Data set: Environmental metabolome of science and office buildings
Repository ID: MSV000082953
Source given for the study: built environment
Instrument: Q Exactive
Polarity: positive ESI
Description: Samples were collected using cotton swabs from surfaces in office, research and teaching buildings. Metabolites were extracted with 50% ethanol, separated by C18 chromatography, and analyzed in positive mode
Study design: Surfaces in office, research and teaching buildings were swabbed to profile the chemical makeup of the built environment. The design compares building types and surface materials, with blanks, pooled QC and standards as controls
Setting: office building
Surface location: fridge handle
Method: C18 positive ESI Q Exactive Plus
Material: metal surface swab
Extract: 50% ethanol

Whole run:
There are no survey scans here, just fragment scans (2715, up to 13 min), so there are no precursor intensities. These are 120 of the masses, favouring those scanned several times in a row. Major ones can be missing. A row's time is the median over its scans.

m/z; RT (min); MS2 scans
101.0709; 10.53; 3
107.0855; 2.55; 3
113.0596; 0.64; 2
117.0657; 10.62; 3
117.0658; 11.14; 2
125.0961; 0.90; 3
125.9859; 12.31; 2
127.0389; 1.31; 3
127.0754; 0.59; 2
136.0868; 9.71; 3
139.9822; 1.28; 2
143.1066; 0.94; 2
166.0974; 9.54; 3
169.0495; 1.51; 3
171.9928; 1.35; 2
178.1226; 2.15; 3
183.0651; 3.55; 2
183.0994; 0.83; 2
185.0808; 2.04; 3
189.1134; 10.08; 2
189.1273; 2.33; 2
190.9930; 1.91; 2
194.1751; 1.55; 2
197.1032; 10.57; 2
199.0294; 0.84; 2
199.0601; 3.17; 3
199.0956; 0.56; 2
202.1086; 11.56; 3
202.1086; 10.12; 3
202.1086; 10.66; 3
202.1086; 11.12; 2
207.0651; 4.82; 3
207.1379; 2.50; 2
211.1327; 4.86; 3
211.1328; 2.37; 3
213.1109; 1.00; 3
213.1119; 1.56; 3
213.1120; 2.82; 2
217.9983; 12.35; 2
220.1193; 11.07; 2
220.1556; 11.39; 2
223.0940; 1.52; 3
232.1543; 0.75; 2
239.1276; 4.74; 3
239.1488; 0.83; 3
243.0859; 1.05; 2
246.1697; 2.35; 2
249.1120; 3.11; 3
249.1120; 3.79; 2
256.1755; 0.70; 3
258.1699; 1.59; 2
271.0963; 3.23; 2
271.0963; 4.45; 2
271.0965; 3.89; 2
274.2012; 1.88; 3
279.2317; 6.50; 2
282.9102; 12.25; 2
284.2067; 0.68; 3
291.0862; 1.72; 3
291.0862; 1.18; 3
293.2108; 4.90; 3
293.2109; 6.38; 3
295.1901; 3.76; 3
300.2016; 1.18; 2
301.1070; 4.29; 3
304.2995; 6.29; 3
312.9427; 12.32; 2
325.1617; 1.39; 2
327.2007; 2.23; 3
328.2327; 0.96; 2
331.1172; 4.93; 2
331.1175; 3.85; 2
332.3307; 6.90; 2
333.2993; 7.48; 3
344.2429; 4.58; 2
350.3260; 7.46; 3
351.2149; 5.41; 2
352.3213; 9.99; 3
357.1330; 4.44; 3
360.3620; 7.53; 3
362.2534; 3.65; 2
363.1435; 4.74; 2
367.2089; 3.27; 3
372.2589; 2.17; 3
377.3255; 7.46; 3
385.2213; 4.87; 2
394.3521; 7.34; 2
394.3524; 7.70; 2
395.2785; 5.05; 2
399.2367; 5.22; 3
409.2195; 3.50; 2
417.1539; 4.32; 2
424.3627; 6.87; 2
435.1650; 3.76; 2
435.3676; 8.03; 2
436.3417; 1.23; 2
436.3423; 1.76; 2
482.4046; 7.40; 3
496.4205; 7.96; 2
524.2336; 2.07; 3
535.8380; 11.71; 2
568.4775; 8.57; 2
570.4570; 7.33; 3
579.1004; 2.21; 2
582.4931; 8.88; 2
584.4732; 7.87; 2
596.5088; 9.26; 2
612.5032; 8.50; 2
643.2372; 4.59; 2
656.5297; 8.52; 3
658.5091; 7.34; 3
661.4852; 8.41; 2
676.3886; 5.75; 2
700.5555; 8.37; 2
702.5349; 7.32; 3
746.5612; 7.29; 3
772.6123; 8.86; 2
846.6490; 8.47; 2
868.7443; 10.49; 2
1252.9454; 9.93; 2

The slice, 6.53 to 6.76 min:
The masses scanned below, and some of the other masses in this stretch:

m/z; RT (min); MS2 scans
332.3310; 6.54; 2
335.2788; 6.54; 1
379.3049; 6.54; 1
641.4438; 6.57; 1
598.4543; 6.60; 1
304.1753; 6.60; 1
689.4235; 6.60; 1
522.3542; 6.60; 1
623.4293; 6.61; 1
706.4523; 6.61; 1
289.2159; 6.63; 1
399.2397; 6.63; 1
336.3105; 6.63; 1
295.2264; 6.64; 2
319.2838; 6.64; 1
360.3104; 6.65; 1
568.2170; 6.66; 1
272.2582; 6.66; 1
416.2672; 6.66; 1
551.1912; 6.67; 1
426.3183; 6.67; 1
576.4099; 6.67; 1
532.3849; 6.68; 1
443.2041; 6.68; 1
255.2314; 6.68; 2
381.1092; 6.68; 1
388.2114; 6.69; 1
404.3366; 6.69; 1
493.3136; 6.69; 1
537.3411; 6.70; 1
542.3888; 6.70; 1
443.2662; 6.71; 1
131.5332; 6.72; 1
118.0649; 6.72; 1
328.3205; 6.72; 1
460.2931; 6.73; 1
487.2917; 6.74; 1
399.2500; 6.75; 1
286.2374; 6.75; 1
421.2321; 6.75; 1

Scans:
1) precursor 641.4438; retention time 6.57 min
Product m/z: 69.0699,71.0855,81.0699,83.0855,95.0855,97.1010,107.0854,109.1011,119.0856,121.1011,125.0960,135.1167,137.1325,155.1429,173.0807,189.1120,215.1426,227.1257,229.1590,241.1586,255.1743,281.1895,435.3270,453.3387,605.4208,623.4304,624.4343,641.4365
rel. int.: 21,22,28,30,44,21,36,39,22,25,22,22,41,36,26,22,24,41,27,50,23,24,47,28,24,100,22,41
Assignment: Low-mass fragments fit 173.0807 C8H13O4+, 155.1429 C10H19O+, 137.1325 C10H17+, 135.1167 C10H15+, 125.0960 C8H13O+, 121.1011 C9H13+, 119.0856 C9H11+, 109.1011 C8H13+, 107.0854 C8H11+, 97.1010 C7H13+, 95.0855 C7H11+, 83.0855 C6H11+, 81.0699 C6H9+, 71.0855 C5H11+, 69.0699 C5H9+. Formula: undetermined. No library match.

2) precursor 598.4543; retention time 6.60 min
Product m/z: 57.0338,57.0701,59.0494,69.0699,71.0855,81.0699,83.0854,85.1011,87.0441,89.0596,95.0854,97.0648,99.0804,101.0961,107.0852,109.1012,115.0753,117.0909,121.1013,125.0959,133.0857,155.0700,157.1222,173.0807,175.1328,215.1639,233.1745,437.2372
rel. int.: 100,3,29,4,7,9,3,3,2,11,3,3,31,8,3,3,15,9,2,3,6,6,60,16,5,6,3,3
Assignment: C30H64NO10+; most likely C30H60O10 as [M+NH4]+. No structure assigned. Confidence 0.79.
Structure candidates for C30H60O10 [M+NH4]+, most likely first: C=CCOCC(C)OCC(C)OCC(C)OCC(C)OCC(C)OCC(C)OCC(C)OCC(C)OCC(C)O (in silico), p=0.07; C=CCOC(C)COC(C)COC(C)COC(C)COC(C)COC(C)COC(C)COC(C)COC(C)CO (in silico), p=0.04; something else, p=0.89
Peak assignments: m/z 57.0338 C3H5O+; m/z 59.0494 C3H7O+; m/z 71.0855 C5H11+; m/z 81.0699 C6H9+; m/z 89.0596 C4H9O2+; m/z 99.0804 C6H11O+; m/z 101.0961 C6H13O+; m/z 115.0753 C6H11O2+; m/z 117.0909 C6H13O2+; m/z 133.0857 C6H13O3+; m/z 155.0700 C8H11O3+; m/z 157.1222 C9H17O2+; m/z 173.0807 C8H13O4+; m/z 175.1328 C9H19O3+; m/z 215.1639 C12H23O3+

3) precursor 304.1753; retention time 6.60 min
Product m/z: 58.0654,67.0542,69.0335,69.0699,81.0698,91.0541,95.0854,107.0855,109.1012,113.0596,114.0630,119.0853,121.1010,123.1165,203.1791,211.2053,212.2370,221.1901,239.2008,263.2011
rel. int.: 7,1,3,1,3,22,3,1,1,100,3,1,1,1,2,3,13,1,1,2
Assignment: Tentatively C=C(C)C(=O)OCCOCCOCCOC(=O)C(=C)C or a related isomer (C14H22O6, [M+NH4]+). Confidence 0.52. Class: Carboxylic acids and derivatives.
Structure candidates for C14H22O6 [M+NH4]+, most likely first: C=C(C)C(=O)OCCOCCOCCOC(=O)C(=C)C, p=0.47; something else, p=0.53
Peak assignments: m/z 91.0541 C7H7+; m/z 113.0596 C6H9O2+

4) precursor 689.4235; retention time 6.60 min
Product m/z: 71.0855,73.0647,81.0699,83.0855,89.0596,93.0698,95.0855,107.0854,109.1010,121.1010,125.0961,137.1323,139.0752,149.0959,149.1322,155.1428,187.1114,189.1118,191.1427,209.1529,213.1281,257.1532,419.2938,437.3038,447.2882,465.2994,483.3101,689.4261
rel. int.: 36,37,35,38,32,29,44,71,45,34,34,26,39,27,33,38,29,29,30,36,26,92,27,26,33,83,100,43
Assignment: Best ion formula, uncertain: C39H61O10+. Confidence 0.52.
Peak assignments: m/z 71.0855 C5H11+; m/z 73.0647 C4H9O+; m/z 81.0699 C6H9+; m/z 83.0855 C6H11+; m/z 93.0698 C7H9+; m/z 95.0855 C7H11+; m/z 107.0854 C8H11+; m/z 109.1010 C8H13+; m/z 121.1010 C9H13+; m/z 125.0961 C8H13O+; m/z 137.1323 C10H17+; m/z 139.0752 C8H11O2+; m/z 149.0959 C10H13O+; m/z 149.1322 C11H17+; m/z 155.1428 C10H19O+; m/z 187.1114 C13H15O+; m/z 189.1118 C9H17O4+; m/z 191.1427 C13H19O+; m/z 209.1529 C13H21O2+; m/z 213.1281 C15H17O+; m/z 257.1532 C17H21O2+; m/z 419.2938 C29H39O2+; m/z 437.3038 C29H41O3+; m/z 465.2994 C30H41O4+; m/z 483.3101 C30H43O5+; m/z 689.4261 precursor

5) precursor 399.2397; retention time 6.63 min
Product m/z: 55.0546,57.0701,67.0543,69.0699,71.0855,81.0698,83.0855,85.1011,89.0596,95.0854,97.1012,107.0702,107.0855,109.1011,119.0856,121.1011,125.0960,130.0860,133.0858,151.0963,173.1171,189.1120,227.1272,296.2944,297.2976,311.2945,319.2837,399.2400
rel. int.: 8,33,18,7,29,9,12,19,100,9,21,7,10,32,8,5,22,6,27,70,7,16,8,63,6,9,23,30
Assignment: Best ion formula, uncertain: C18H39O7S+. Confidence 0.60.
Structure candidates for C18H38O7S [M+H]+, most likely first: 2-[2-(2-dodecoxyethoxy)ethoxy]ethyl hydrogen sulfate, CCCCCCCCCCCCOCCOCCOCCOS(=O)(=O)O, p=0.43; something else, p=0.57
Peak assignments: m/z 55.0546 C4H7+; m/z 57.0701 C4H9+; m/z 67.0543 C5H7+; m/z 69.0699 C5H9+; m/z 71.0855 C5H11+; m/z 81.0698 C6H9+; m/z 83.0855 C6H11+; m/z 85.1011 C6H13+; m/z 89.0596 C4H9O2+; m/z 95.0854 C7H11+; m/z 97.1012 C7H13+; m/z 107.0702 C4H11O3+; m/z 107.0855 C8H11+; m/z 109.1011 C8H13+; m/z 119.0856 C9H11+; m/z 121.1011 C9H13+; m/z 125.0960 C8H13O+; m/z 133.0858 C6H13O3+; m/z 151.0963 C6H15O4+; m/z 173.1171 C9H17O3+; m/z 189.1120 C9H17O4+; m/z 319.2837 C18H39O4+ loss of SO3; m/z 399.2400 precursor

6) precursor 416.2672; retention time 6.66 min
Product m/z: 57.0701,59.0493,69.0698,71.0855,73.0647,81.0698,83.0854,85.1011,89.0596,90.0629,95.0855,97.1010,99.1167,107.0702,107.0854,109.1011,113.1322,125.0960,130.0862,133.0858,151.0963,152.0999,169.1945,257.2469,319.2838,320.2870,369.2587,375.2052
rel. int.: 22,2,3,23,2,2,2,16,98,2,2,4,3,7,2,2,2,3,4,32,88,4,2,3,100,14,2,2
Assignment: Tentatively 2-[2-(2-dodecoxyethoxy)ethoxy]ethyl hydrogen sulfate, CCCCCCCCCCCCOCCOCCOCCOS(=O)(=O)O or a related isomer (C18H38O7S, [M+NH4]+). Confidence 0.70.
Peak assignments: m/z 57.0701 C4H9+; m/z 71.0855 C5H11+; m/z 85.1011 C6H13+; m/z 89.0596 C4H9O2+; m/z 107.0702 C4H11O3+; m/z 133.0858 C6H13O3+; m/z 151.0963 C6H15O4+; m/z 319.2838 C18H39O4+ loss of H3NO3S

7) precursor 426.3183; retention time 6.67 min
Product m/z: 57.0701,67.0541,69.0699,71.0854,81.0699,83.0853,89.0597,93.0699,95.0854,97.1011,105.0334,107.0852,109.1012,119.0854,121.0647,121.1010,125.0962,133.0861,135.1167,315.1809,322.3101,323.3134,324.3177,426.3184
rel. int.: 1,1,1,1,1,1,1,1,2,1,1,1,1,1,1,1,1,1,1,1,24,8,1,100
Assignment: C22H45NNaO5+; most likely C22H45NO5 as [M+Na]+. No structure assigned. Another ion of the same compound would help confirm this. Confidence 0.89.
Peak assignments: m/z 81.0699 C6H9+; m/z 95.0854 C7H11+; m/z 109.1012 C8H13+; m/z 322.3101 C21H40NO+; m/z 426.3184 precursor

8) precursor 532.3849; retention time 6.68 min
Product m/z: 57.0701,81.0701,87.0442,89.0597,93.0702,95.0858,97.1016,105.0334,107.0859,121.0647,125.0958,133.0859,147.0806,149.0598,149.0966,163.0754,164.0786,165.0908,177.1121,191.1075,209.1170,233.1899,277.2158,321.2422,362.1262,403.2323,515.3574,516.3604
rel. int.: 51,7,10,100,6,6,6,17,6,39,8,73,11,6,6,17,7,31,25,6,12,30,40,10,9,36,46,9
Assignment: Likely CC(C)(C)CC(C)(C)c1ccc(OCCOCCOCCOCCOCCOCCOCCO)cc1 (C28H50O8, [M+NH4]+). Confidence 0.73.
Structure candidates for C28H50O8 [M+NH4]+, most likely first: CC(C)(C)CC(C)(C)c1ccc(OCCOCCOCCOCCOCCOCCOCCO)cc1, p=0.73; something else, p=0.27
Peak assignments: m/z 57.0701 C4H9+; m/z 81.0701 C6H9+; m/z 87.0442 C4H7O2+; m/z 93.0702 C7H9+; m/z 95.0858 C7H11+; m/z 97.1016 C7H13+; m/z 105.0334 C7H5O+; m/z 107.0859 C8H11+; m/z 121.0647 C8H9O+; m/z 125.0958 C8H13O+; m/z 147.0806 C10H11O+; m/z 149.0598 C9H9O2+; m/z 149.0966 C10H13O+; m/z 163.0754 C10H11O2+; m/z 165.0908 C10H13O2+; m/z 209.1170 C12H17O3+; m/z 233.1899 C16H25O+; m/z 277.2158 C18H29O2+; m/z 403.2323 C20H35O8+; m/z 515.3574 C28H51O8+ loss of NH3

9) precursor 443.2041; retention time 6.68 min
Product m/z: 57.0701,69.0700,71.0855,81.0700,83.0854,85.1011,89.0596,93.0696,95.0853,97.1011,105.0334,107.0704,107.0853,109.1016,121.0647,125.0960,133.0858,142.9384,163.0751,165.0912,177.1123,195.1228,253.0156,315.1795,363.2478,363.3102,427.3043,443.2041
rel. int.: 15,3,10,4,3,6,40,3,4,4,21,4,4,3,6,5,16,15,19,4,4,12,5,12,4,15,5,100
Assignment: Elutes with scan 6, and together they fit one molecule, C18H38O7S, as [M+NH4]+ there and [M+2Na-H]+ here. Going by this scan only: Candidate ion formulas, none certain: C18H36O10P+ 0.71; C23H32NaO7+ 0.11. If right, neutral C18H35O10P, [M+H]+. Assuming C18H36O10P+: assigned ions: 315.1795 C16H27O6+, 195.1228 C8H19O5+, 177.1123 C8H17O4+, 165.0912 C10H13O2+, 163.0751 C10H11O2+, 133.0858 C6H13O3+, 125.0960 C8H13O+, 121.0647 C8H9O+, 109.1016 C8H13+, 107.0853 C8H11+, 107.0704 C4H11O3+, 105.0334 C7H5O+, 97.1011 C7H13+, 95.0853 C7H11+, 93.0696 C7H9+, 89.0596 C4H9O2+, 85.1011 C6H13+, 83.0854 C6H11+, 81.0700 C6H9+, 71.0855 C5H11+, 69.0700 C5H9+, 57.0701 C4H9+. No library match.

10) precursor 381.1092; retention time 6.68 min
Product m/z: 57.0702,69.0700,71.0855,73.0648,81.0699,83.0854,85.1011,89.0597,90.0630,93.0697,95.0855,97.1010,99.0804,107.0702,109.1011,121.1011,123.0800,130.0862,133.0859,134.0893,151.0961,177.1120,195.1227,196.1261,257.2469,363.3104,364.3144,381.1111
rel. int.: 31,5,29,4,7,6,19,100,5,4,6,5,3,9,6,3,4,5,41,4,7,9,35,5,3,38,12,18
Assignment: Low-mass fragments fit 133.0859 C6H13O3+, 109.1011 C8H13+, 107.0702 C4H11O3+, 95.0855 C7H11+, 89.0597 C4H9O2+, 85.1011 C6H13+, 83.0854 C6H11+, 81.0699 C6H9+, 71.0855 C5H11+, 69.0700 C5H9+, 57.0702 C4H9+. Commonly read as 133.0859 (polyethylene glycol unit), 89.0597 (polyethylene glycol unit), though other structures fit. Formula: undetermined. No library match.

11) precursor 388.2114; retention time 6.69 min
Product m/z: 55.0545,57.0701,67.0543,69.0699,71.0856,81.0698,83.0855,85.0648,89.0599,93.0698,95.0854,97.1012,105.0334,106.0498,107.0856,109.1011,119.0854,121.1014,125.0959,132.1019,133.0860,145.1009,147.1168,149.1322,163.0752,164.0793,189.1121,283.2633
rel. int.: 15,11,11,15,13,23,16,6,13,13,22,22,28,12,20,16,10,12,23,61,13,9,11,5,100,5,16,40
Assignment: Composition C22H30NO5+; not identified further. This scan alone may not settle the call. Confidence 0.94.
Peak assignments: m/z 55.0545 C4H7+; m/z 57.0701 C4H9+; m/z 67.0543 C5H7+; m/z 69.0699 C5H9+; m/z 71.0856 C5H11+; m/z 81.0698 C6H9+; m/z 83.0855 C6H11+; m/z 85.0648 C5H9O+; m/z 93.0698 C7H9+; m/z 95.0854 C7H11+; m/z 97.1012 C7H13+; m/z 105.0334 C7H5O+; m/z 107.0856 C8H11+; m/z 109.1011 C8H13+; m/z 119.0854 C9H11+; m/z 121.1014 C9H13+; m/z 125.0959 C8H13O+; m/z 145.1009 C11H13+; m/z 147.1168 C11H15+; m/z 149.1322 C11H17+; m/z 163.0752 C10H11O2+; m/z 189.1121 C9H17O4+

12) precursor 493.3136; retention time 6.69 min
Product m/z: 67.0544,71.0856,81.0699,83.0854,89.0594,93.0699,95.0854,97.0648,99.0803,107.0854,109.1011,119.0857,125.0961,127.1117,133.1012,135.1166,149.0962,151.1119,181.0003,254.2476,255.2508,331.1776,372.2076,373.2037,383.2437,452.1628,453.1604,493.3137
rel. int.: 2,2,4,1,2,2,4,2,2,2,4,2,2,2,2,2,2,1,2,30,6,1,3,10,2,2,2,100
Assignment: Composition C26H46NaO7+; not identified further. Another ion of the same compound would help confirm this.

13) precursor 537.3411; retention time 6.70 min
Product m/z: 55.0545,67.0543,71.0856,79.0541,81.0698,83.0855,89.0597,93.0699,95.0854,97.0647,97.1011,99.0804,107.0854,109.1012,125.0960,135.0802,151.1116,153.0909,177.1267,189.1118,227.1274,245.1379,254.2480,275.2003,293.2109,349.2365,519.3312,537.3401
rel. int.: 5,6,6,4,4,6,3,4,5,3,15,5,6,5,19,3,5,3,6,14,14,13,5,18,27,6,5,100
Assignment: Appears at about the same time as scan 8, and the two masses fit one molecule, C28H50O8, as [M+NH4]+ there and [M+Na]+ here. That would make the ion C28H50NaO8+.
Peak assignments: m/z 55.0545 C4H7+; m/z 67.0543 C5H7+; m/z 71.0856 C5H11+; m/z 79.0541 C6H7+; m/z 81.0698 C6H9+; m/z 83.0855 C6H11+; m/z 93.0699 C7H9+; m/z 95.0854 C7H11+; m/z 97.0647 C6H9O+; m/z 97.1011 C7H13+; m/z 99.0804 C6H11O+; m/z 107.0854 C8H11+; m/z 109.1012 C8H13+; m/z 125.0960 C8H13O+; m/z 135.0802 C9H11O+; m/z 151.1116 C10H15O+; m/z 153.0909 C9H13O2+; m/z 177.1267 C12H17O+; m/z 189.1118 C9H17O4+; m/z 227.1274 C12H19O4+; m/z 245.1379 C12H21O5+; m/z 275.2003 C18H27O2+; m/z 293.2109 C18H29O3+; m/z 349.2365 C21H33O4+; m/z 537.3401 precursor

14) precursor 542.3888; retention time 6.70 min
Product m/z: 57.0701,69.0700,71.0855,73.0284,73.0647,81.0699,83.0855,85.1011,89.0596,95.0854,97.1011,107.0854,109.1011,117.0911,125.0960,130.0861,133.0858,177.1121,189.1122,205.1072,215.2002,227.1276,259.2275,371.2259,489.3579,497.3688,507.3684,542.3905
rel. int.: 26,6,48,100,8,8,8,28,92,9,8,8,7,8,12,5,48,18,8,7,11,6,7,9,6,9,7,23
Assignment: Tentatively CCCCCCCCCCOCCOCCOCCOCCOCCOCCOCCOCC(=O)O or a related isomer (C26H52O10, [M+NH4]+). This scan alone may not settle the call. Confidence 0.52.
Peak assignments: m/z 57.0701 C4H9+; m/z 69.0700 C5H9+; m/z 71.0855 C5H11+; m/z 73.0284 C3H5O2+; m/z 73.0647 C4H9O+; m/z 81.0699 C6H9+; m/z 83.0855 C6H11+; m/z 85.1011 C6H13+; m/z 89.0596 C4H9O2+; m/z 95.0854 C7H11+; m/z 97.1011 C7H13+; m/z 107.0854 C8H11+; m/z 109.1011 C8H13+; m/z 117.0911 C6H13O2+; m/z 125.0960 C8H13O+; m/z 133.0858 C6H13O3+; m/z 177.1121 C8H17O4+; m/z 189.1122 C9H17O4+; m/z 205.1072 C9H17O5+; m/z 215.2002 C13H27O2+; m/z 227.1276 C12H19O4+; m/z 259.2275 C15H31O3+; m/z 497.3688 C25H53O9+ loss of CH3NO; m/z 542.3905 precursor

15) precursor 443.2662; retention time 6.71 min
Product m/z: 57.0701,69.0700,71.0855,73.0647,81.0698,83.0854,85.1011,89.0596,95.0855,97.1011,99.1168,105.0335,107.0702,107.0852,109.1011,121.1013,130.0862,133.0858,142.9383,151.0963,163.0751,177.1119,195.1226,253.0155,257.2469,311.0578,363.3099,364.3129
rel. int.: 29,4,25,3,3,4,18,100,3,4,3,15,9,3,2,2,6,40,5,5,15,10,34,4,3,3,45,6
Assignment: Tentatively CCCCCCCCCCCCOCCOCCOCCOCCOS(=O)(=O)O or a related isomer (C20H42O8S, [M+H]+). Confidence 0.52.
Peak assignments: m/z 57.0701 C4H9+; m/z 71.0855 C5H11+; m/z 85.1011 C6H13+; m/z 89.0596 C4H9O2+; m/z 97.1011 C7H13+; m/z 105.0335 C7H5O+; m/z 107.0702 C4H11O3+; m/z 133.0858 C6H13O3+; m/z 151.0963 C6H15O4+; m/z 163.0751 C10H11O2+; m/z 177.1119 C8H17O4+; m/z 195.1226 C8H19O5+; m/z 363.3099 C20H43O5+ loss of SO3

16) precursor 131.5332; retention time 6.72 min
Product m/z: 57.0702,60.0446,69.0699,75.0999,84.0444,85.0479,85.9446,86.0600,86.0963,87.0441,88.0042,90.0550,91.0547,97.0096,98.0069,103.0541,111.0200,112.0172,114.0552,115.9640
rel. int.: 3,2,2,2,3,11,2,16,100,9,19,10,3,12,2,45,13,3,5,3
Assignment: Formula: undetermined. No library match.

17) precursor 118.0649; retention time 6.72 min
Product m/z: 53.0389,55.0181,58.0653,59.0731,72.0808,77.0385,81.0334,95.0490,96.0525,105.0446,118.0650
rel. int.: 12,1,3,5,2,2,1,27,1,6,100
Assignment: Best ion formula, uncertain: C8H8N+.

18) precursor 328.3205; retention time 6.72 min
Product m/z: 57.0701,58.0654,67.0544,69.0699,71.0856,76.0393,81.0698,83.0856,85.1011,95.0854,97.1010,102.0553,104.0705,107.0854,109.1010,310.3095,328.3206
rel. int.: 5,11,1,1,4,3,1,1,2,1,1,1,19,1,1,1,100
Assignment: [M+H]+ of C20H41NO2; probably carboxymethyl-hexadecyl-dimethylazanium, CCCCCCCCCCCCCCCC[N+](C)(C)CC(=O)[O-] or a near isomer. Confidence 0.80. Class: Carboxylic acids and derivatives.
Peak assignments: m/z 57.0701 C4H9+; m/z 58.0654 C3H8N+; m/z 69.0699 C5H9+; m/z 71.0856 C5H11+; m/z 76.0393 C2H6NO2+; m/z 81.0698 C6H9+; m/z 83.0856 C6H11+; m/z 85.1011 C6H13+; m/z 95.0854 C7H11+; m/z 104.0705 C4H10NO2+; m/z 109.1010 C8H13+; m/z 310.3095 C20H40NO+ loss of H2O; m/z 328.3206 precursor

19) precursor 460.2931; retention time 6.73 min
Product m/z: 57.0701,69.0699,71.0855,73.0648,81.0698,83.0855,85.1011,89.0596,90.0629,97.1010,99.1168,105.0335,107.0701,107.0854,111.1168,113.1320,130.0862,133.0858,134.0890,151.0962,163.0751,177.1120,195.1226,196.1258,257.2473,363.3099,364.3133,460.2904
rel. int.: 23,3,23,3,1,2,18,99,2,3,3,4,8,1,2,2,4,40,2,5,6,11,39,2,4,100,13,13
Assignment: Elutes with scan 15, and together they fit one molecule, C20H42O8S, as [M+H]+ there and [M+NH4]+ here. Tentatively CCCCCCCCCCCCOCCOCCOCCOCCOS(=O)(=O)O or a related isomer (C20H42O8S, [M+NH4]+). Confidence 0.56.
Peak assignments: m/z 57.0701 C4H9+; m/z 71.0855 C5H11+; m/z 85.1011 C6H13+; m/z 89.0596 C4H9O2+; m/z 105.0335 C7H5O+; m/z 107.0701 C4H11O3+; m/z 133.0858 C6H13O3+; m/z 151.0962 C6H15O4+; m/z 163.0751 C10H11O2+; m/z 177.1120 C8H17O4+; m/z 195.1226 C8H19O5+; m/z 257.2473 C16H33O2+; m/z 363.3099 C20H43O5+ loss of H3NO3S; m/z 460.2904 precursor

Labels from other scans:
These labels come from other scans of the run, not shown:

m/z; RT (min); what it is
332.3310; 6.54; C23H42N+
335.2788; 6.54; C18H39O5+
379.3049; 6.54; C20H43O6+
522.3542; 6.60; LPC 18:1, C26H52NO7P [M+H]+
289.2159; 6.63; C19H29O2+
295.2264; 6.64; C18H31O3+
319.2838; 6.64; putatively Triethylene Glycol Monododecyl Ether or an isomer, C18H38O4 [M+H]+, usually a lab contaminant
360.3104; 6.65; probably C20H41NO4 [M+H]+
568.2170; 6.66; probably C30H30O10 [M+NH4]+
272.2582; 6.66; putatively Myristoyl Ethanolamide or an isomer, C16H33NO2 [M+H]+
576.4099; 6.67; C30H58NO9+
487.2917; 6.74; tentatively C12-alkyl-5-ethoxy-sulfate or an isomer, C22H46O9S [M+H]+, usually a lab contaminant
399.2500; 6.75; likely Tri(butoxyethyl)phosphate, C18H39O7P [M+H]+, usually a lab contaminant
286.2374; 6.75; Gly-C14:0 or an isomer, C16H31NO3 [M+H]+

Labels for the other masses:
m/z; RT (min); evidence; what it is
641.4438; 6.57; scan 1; not assigned
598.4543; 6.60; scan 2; probably C30H60O10 [M+NH4]+
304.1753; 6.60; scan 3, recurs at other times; tentatively C=C(C)C(=O)OCCOCCOCCOC(=O)C(=C)C or an isomer, C14H22O6 [M+NH4]+, usually a lab contaminant (perhaps background, or a peak's tail)
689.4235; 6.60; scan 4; tentatively C39H61O10+
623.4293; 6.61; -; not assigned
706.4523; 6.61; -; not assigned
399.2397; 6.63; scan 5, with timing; probably [M+H]+ of the molecule that gives 416.2672 (C18H38O7S), usually a lab contaminant
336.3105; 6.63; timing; probably [M+NH4]+ of the molecule that gives 319.2838 (putatively Triethylene Glycol Monododecyl Ether or an isomer), usually a lab contaminant
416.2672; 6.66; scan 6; tentatively 2-[2-(2-dodecoxyethoxy)ethoxy]ethyl hydrogen sulfate or an isomer, C18H38O7S [M+NH4]+, usually a lab contaminant
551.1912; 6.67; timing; probably [M+H]+ of the molecule that gives 568.2170 (C30H30O10)
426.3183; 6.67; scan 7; probably C22H45NO5 [M+Na]+
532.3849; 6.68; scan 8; likely CC(C)(C)CC(C)(C)c1ccc(OCCOCCOCCOCCOCCOCCOCCO)cc1, C28H50O8 [M+NH4]+, usually a lab contaminant
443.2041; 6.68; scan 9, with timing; probably [M+2Na-H]+ of the molecule that gives 416.2672 (C18H38O7S), usually a lab contaminant
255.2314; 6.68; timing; probably [M+H-NH3]+ of the molecule that gives 272.2582 (putatively Myristoyl Ethanolamide or an isomer)
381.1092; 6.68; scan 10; not assigned
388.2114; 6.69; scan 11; probably C22H30NO5+
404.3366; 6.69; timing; probably [M+H]+ of the molecule that gives 426.3183 (C22H45NO5)
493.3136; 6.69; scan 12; probably C26H46NaO7+
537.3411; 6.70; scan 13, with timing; probably [M+Na]+ of the molecule that gives 532.3849 (C28H50O8), usually a lab contaminant
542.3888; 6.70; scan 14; tentatively CCCCCCCCCCOCCOCCOCCOCCOCCOCCOCCOCC(=O)O or an isomer, C26H52O10 [M+NH4]+, usually a lab contaminant
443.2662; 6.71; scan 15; tentatively CCCCCCCCCCCCOCCOCCOCCOCCOS(=O)(=O)O or an isomer, C20H42O8S [M+H]+, usually a lab contaminant
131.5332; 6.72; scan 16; not assigned
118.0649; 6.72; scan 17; tentatively C8H8N+
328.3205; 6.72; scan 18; likely carboxymethyl-hexadecyl-dimethylazanium or an isomer, C20H41NO2 [M+H]+, usually a lab contaminant
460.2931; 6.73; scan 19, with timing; probably [M+NH4]+ of the molecule that gives 443.2662 (tentatively CCCCCCCCCCCCOCCOCCOCCOCCOS(=O)(=O)O or an isomer), usually a lab contaminant
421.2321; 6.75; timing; probably [M+Na]+ of the molecule that gives 399.2500 (likely Tri(butoxyethyl)phosphate), usually a lab contaminant

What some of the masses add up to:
- At 6.64 min, 2 masses probably come from one molecule, putatively Triethylene Glycol Monododecyl Ether or an isomer (C18H38O4), usually a lab contaminant: 319.2838 [M+H]+ and 336.3105 [M+NH4]+.
- At 6.66 min, 2 masses probably come from one molecule, C30H30O10: 568.2170 [M+NH4]+ and 551.1912 [M+H]+.
- At 6.66 min, 2 masses probably come from one molecule, putatively Myristoyl Ethanolamide or an isomer (C16H33NO2): 272.2582 [M+H]+ and 255.2314 [M+H-NH3]+.
- At 6.66 min, 3 masses probably come from one molecule, tentatively 2-[2-(2-dodecoxyethoxy)ethoxy]ethyl hydrogen sulfate or an isomer (C18H38O7S), usually a lab contaminant: 416.2672 [M+NH4]+, 399.2397 [M+H]+ and 443.2041 [M+2Na-H]+.
- At 6.67 min, 2 masses probably come from one molecule, C22H45NO5: 426.3183 [M+Na]+ and 404.3366 [M+H]+.
- At 6.68 min, 2 masses probably come from one molecule, likely CC(C)(C)CC(C)(C)c1ccc(OCCOCCOCCOCCOCCOCCOCCO)cc1 (C28H50O8), usually a lab contaminant: 532.3849 [M+NH4]+ and 537.3411 [M+Na]+.
- At 6.71 min, 2 masses probably come from one molecule, tentatively CCCCCCCCCCCCOCCOCCOCCOCCOS(=O)(=O)O or an isomer (C20H42O8S), usually a lab contaminant: 443.2662 [M+H]+ and 460.2931 [M+NH4]+.
- At 6.75 min, 2 masses probably come from one molecule, likely Tri(butoxyethyl)phosphate (C18H39O7P), usually a lab contaminant: 399.2500 [M+H]+ and 421.2321 [M+Na]+.